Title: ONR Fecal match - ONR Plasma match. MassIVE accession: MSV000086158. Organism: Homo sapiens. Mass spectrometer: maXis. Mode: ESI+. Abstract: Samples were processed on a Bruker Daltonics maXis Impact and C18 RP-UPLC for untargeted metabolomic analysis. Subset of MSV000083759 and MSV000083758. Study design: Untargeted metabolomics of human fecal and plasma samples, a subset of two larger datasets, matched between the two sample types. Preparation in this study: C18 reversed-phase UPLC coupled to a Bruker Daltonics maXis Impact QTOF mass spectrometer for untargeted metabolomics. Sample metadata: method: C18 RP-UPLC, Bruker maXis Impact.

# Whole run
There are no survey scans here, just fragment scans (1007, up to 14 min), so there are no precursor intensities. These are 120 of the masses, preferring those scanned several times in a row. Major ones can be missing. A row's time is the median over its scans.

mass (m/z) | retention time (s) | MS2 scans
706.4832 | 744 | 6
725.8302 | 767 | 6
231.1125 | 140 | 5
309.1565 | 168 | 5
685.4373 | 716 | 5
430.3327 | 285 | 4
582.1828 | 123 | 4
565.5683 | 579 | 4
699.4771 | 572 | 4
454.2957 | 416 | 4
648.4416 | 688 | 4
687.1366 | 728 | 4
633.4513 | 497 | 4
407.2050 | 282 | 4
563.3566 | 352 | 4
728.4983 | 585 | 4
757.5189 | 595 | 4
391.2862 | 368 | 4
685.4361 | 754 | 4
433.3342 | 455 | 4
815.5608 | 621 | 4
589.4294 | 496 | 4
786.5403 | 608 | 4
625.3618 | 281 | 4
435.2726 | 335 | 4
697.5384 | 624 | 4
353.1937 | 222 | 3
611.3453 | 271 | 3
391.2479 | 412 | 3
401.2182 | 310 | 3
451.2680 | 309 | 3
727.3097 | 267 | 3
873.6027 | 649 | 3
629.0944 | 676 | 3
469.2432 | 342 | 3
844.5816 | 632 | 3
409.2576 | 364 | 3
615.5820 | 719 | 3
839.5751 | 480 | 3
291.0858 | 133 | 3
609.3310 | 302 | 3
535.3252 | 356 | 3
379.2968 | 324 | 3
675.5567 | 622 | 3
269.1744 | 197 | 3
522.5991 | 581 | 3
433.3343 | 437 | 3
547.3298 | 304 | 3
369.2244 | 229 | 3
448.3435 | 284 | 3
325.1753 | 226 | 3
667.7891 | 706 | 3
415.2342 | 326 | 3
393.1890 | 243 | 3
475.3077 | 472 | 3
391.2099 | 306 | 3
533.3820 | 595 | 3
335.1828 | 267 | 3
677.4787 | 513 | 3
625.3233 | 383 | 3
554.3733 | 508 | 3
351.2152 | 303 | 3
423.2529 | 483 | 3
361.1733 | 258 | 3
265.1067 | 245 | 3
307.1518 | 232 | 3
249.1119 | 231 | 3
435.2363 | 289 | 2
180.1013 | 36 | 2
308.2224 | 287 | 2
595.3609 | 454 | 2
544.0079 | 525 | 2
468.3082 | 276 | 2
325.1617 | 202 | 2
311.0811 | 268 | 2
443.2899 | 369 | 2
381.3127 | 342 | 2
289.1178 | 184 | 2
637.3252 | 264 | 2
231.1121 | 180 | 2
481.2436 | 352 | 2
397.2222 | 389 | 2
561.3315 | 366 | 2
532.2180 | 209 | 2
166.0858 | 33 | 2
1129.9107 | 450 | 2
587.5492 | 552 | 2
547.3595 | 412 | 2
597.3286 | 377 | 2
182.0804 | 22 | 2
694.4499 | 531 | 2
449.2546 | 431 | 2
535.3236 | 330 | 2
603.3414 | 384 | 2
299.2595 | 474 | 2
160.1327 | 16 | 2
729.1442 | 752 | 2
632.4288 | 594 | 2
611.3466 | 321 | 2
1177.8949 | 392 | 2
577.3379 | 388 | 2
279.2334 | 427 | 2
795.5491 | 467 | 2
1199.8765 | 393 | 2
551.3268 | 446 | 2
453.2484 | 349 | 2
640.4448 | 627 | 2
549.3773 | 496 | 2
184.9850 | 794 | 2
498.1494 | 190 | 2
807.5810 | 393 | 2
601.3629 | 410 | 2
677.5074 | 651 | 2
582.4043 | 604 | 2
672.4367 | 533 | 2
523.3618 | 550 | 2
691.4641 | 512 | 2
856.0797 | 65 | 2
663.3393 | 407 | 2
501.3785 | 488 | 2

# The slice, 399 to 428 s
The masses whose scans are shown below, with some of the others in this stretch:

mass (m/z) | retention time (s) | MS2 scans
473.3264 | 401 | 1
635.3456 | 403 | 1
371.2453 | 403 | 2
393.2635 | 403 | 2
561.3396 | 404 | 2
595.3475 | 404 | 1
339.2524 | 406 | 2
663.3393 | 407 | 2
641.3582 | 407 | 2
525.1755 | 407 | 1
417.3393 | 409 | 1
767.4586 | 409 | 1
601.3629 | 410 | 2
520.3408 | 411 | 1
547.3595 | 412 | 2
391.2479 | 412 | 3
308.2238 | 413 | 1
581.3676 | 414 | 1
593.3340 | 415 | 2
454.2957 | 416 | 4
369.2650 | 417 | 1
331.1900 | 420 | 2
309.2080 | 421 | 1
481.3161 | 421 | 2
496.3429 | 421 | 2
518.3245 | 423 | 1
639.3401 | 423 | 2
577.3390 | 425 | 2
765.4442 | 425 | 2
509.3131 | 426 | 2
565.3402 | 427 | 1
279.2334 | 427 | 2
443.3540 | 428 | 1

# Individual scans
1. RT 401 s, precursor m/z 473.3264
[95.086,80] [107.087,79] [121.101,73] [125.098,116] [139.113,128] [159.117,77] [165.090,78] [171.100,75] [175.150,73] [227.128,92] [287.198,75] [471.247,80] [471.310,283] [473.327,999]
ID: Small ions: 107.087 C8H11+. No formula scored well. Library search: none.

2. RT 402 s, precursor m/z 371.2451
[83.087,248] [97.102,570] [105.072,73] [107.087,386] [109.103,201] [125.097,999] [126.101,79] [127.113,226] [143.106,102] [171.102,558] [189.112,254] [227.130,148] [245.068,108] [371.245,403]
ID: Tentative composition C20H35O6+. A better scan would help confirm this. Estimated probability 0.78.
Peak formulas, by exact mass:
83.087 C6H11+
97.102 C7H13+
105.072 C8H9+
107.087 C8H11+
109.103 C8H13+
125.097 C8H13O+
127.113 C8H15O+
143.106 C8H15O2+
171.102 C9H15O3+
189.112 C9H17O4+
227.130 C12H19O4+
371.245 C20H35O6+ (precursor)

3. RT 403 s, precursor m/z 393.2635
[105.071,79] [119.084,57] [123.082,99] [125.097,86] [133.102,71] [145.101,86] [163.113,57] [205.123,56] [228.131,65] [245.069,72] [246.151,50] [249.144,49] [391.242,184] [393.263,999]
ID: No formula scored well. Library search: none.

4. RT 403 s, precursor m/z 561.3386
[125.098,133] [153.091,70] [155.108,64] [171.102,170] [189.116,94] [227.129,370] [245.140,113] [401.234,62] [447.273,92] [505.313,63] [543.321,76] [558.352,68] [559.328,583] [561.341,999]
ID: Small ions: 125.098 C8H13O+. No formula scored well. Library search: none.

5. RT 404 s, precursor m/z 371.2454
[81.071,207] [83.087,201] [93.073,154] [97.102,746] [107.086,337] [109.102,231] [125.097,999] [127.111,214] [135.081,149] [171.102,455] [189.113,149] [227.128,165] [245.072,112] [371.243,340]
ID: Likely formula C20H34O6 ([M+H]+, ion C20H35O6+). A better scan would help confirm this. Estimated probability 0.75.
Peak formulas, by exact mass:
81.071 C6H9+
83.087 C6H11+
97.102 C7H13+
107.086 C8H11+
109.102 C8H13+
125.097 C8H13O+
127.111 C8H15O+
135.081 C9H11O+
171.102 C9H15O3+
189.113 C9H17O4+
227.128 C12H19O4+
371.243 C20H35O6+ (precursor)

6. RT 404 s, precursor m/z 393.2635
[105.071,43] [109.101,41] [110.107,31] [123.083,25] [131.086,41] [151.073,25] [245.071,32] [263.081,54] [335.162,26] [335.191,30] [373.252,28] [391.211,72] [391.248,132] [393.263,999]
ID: No formula scored well. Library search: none.

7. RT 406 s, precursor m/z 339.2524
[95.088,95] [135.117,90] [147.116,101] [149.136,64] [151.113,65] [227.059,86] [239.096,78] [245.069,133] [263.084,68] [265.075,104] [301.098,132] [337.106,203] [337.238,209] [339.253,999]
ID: No formula scored well. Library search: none.

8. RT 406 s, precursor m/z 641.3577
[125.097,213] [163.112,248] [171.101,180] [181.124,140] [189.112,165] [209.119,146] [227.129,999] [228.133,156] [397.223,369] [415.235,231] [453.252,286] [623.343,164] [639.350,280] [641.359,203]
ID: Precursor loses H2O to 623.343. Candidate ion formulas, none certain: C37H50N2NaO6+ 0.11; C34H49N4O8+ 0.09. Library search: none.

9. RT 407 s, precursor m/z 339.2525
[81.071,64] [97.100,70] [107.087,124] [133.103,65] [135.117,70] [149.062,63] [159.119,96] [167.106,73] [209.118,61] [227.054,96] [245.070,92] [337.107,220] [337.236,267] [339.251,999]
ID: Small ions: 107.087 C8H11+, 97.100 C7H13+, 81.071 C6H9+. No formula scored well. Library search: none.

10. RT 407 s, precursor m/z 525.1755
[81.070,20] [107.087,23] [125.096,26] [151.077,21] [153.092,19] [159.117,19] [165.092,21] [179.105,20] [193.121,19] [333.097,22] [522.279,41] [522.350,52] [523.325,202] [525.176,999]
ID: Small ions: 107.087 C8H11+. No formula scored well. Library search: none.

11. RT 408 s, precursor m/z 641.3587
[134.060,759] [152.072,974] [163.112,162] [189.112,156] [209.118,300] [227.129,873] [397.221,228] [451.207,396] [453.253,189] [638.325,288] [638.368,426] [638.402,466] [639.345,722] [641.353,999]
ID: Candidate ion formulas, none certain: C39H49N2O6+ 0.11. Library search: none.

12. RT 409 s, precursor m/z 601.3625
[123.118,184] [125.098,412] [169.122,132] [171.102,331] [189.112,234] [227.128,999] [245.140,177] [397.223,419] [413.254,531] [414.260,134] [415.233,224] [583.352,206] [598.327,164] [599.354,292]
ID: Precursor loses H2O to 583.352. Candidate ion formulas, none certain: C31H53O11+ 0.68; C29H54NaO11+ 0.17. Top candidate: [M+H]+ of C31H52O11. If C31H53O11+: fragments: 583.352 C31H51O10+, 415.233 C21H35O8+, 413.254 C22H37O7+, 397.223 C21H33O7+, 245.140 C12H21O5+, 227.128 C12H19O4+, 189.112 C9H17O4+, 171.102 C9H15O3+, 169.122 C10H17O2+, 125.098 C8H13O+, 123.118 C9H15+. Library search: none.

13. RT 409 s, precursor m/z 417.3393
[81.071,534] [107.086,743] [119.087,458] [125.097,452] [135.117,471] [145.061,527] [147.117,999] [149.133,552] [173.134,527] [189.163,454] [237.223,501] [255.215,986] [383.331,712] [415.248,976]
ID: Tentative composition C27H45O3+. Estimated probability 0.83.
Peak formulas, by exact mass:
81.071 C6H9+
107.086 C8H11+
119.087 C9H11+
125.097 C8H13O+
135.117 C10H15+
147.117 C11H15+
149.133 C11H17+
173.134 C13H17+
189.163 C14H21+
237.223 C16H29O+
Structure candidates for C27H44O3 [M+H]+, most likely first:
CC(CCC(=O)C(C)(C)OO)C1CCC2C3CC=C4CCCCC4(C)C3CCC12C: 0.06
CC1=C(CCC(C)CO)OC2CC3C4CCC5CC(O)CCC5(C)C4CCC3(C)C12: 0.05
C=C(C)C(CCC(C)C1CCC2C3CC=C4CC(O)CCC4(C)C3CCC12C)OO: 0.05
Secalciferol, C=C1CCC(O)CC1=CC=C1CCCC2(C)C1CCC2C(C)CCC(O)C(C)(C)O: 0.04
CC(CC=CC(C)(C)OO)C1CCC2C3CC=C4CC(O)CCC4(C)C3CCC12C: 0.03
something else: 0.77

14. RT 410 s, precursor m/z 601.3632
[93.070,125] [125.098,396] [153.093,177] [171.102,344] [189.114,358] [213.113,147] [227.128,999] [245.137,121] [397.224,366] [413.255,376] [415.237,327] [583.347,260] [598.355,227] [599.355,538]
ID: No formula scored well. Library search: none.

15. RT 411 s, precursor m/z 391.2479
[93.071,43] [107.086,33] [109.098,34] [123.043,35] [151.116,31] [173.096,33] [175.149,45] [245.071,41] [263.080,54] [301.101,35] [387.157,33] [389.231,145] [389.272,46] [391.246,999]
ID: Tentative composition C21H36NaO5+. A better scan would help confirm this.

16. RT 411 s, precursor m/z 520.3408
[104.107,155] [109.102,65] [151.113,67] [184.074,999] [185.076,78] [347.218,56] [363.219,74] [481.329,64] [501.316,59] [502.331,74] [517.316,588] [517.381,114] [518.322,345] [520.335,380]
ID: LPC 18:2, C26H50NO7P, [M+H]+; lysophosphatidylcholine by its class-specific fragments.
Peak formulas, by exact mass:
104.107 C5H14NO+
109.102 C8H13+
151.113 C10H15O+
481.329 C24H50O7P+ loss of C2HN
502.331 C26H49NO6P+ loss of H2O

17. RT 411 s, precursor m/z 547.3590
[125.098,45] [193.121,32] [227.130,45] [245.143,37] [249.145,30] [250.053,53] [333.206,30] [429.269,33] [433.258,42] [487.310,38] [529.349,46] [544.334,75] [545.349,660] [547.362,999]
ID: Tentative composition C30H52NaO7+. A better scan would help confirm this.

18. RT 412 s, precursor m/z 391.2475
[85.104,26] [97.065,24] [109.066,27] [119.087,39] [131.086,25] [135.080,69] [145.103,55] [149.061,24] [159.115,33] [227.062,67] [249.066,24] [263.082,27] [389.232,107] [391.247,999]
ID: Tentative composition C21H36NaO5+. A better scan would help confirm this. Estimated probability 0.85.
Peak formulas, by exact mass:
97.065 C6H9O+
109.066 C7H9O+
119.087 C9H11+
131.086 C10H11+
135.080 C9H11O+
145.103 C11H13+
149.061 C9H9O2+
391.247 C21H36NaO5+ (precursor)
Structure candidates for C21H36O5 [M+Na]+, most likely first:
Beta-Cortol, CC12CCC(O)CC1CCC1C2C(O)CC2(C)C1CCC2(O)C(O)CO: 0.24
something else: 0.76

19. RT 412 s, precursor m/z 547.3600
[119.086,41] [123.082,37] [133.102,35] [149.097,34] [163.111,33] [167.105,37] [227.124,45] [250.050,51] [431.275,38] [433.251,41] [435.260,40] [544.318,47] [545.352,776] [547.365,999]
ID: Tentative composition C30H52NaO7+. A better scan would help confirm this.

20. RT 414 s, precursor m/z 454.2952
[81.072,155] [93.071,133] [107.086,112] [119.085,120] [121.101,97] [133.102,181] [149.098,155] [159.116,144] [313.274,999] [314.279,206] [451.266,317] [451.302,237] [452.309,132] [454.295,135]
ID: [M+H]+ of LPE 16:0, C21H44NO7P (rule-based lipid annotation).
Peak formulas, by exact mass:
81.072 C6H9+
93.071 C7H9+
107.086 C8H11+
119.085 C9H11+
121.101 C9H13+
133.102 C10H13+
149.098 C10H13O+
159.116 C12H15+
313.274 C19H37O3+
454.295 C21H45NO7P+ (precursor)

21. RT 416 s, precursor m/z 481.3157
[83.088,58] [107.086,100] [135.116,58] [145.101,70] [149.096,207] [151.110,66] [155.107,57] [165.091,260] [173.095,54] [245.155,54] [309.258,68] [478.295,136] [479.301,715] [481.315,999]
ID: Small ions: 83.088 C6H11+. No formula scored well. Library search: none.

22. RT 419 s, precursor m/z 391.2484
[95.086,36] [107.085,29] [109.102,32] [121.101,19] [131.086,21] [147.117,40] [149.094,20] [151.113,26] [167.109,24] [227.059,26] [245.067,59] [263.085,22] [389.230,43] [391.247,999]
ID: Ion formula C21H36NaO5+; adduct and structure open. Another ion of the same compound would help confirm this. Estimated probability 0.97.
Peak formulas, by exact mass:
95.086 C7H11+
109.102 C8H13+
131.086 C10H11+
147.117 C11H15+
149.094 C8H14NaO+
151.113 C10H15O+
167.109 C10H15O2+
391.247 C21H36NaO5+ (precursor)

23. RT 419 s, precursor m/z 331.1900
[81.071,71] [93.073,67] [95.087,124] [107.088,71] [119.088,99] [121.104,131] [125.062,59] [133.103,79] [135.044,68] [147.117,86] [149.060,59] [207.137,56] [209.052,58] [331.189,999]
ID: Tentative composition C20H27O4+. A better scan would help confirm this. Estimated probability 0.79.
Peak formulas, by exact mass:
81.071 C6H9+
95.087 C7H11+
125.062 C7H9O2+
133.103 C10H13+
135.044 C8H7O2+
147.117 C11H15+
149.060 C9H9O2+
207.137 C13H19O2+
331.189 C20H27O4+ (precursor)

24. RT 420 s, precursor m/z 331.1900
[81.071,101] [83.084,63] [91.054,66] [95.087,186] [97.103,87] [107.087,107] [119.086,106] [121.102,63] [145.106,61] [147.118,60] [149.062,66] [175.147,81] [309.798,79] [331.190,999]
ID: Tentative composition C20H27O4+. A better scan would help confirm this. Estimated probability 0.77.
Peak formulas, by exact mass:
81.071 C6H9+
83.084 C6H11+
91.054 C7H7+
95.087 C7H11+
97.103 C7H13+
107.087 C8H11+
119.086 C9H11+
121.102 C9H13+
147.118 C11H15+
175.147 C13H19+
331.190 C20H27O4+ (precursor)

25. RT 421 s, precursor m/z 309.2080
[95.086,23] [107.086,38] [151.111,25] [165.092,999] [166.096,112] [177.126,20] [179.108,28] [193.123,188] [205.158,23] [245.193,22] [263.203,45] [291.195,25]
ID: Ion formula C18H29O4+; adduct and structure open. Estimated probability 1.00.
Peak formulas, by exact mass:
165.092 C10H13O2+
193.123 C12H17O2+
263.203 C17H27O2+ loss of CH2O2

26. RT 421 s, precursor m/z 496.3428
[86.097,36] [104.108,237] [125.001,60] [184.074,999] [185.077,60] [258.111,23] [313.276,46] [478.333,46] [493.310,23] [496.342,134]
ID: lysophosphatidylcholine; LPC 16:0; C24H50NO7P; [M+H]+. Branching and the place of the chain on the backbone are not determined.
Peak formulas, by exact mass:
104.108 C5H14NO+
125.001 C2H6O4P+
313.276 C19H37O3+
478.333 C24H49NO6P+ loss of H2O
496.342 C24H51NO7P+ (precursor)

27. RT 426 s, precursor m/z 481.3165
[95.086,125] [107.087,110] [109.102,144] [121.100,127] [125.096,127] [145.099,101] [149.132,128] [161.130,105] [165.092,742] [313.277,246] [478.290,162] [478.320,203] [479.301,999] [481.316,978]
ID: Small ions: 109.102 C8H13+, 107.087 C8H11+. Candidate ion formulas, none certain: C25H46NaO7+ 0.11. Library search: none.

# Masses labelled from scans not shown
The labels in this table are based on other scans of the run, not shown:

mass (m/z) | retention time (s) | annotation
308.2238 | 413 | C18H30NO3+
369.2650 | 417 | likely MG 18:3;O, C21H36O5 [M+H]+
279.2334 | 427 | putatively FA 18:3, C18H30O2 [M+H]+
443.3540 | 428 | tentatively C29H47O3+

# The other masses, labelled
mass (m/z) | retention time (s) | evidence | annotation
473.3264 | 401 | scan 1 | no label
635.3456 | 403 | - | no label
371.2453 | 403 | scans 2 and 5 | probably C20H34O6 [M+H]+
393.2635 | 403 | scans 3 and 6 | no label
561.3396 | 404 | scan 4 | no label
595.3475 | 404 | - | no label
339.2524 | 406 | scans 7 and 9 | no label
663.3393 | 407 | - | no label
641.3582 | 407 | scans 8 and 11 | no label
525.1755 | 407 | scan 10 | no label
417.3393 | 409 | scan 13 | tentatively C27H45O3+
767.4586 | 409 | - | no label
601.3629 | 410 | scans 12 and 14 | no label
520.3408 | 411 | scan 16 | LPC 18:2, C26H50NO7P [M+H]+
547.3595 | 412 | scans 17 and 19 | tentatively C30H52NaO7+
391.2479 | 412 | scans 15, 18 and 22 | tentatively C21H36NaO5+
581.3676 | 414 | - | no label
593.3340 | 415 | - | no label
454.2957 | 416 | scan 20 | LPE 16:0, C21H44NO7P [M+H]+
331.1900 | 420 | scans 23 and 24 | tentatively C20H27O4+
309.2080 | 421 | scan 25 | C18H29O4+
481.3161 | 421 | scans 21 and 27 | no label
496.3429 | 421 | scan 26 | LPC 16:0, C24H50NO7P [M+H]+
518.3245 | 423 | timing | probably [M+Na]+ of the molecule that gives 496.3429 (LPC 16:0)
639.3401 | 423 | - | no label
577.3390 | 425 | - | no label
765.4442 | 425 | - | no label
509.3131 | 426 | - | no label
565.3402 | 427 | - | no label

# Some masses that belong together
- At 421 s, 2 masses probably come from one molecule, LPC 16:0 (C24H50NO7P): 496.3429 [M+H]+ and 518.3245 [M+Na]+.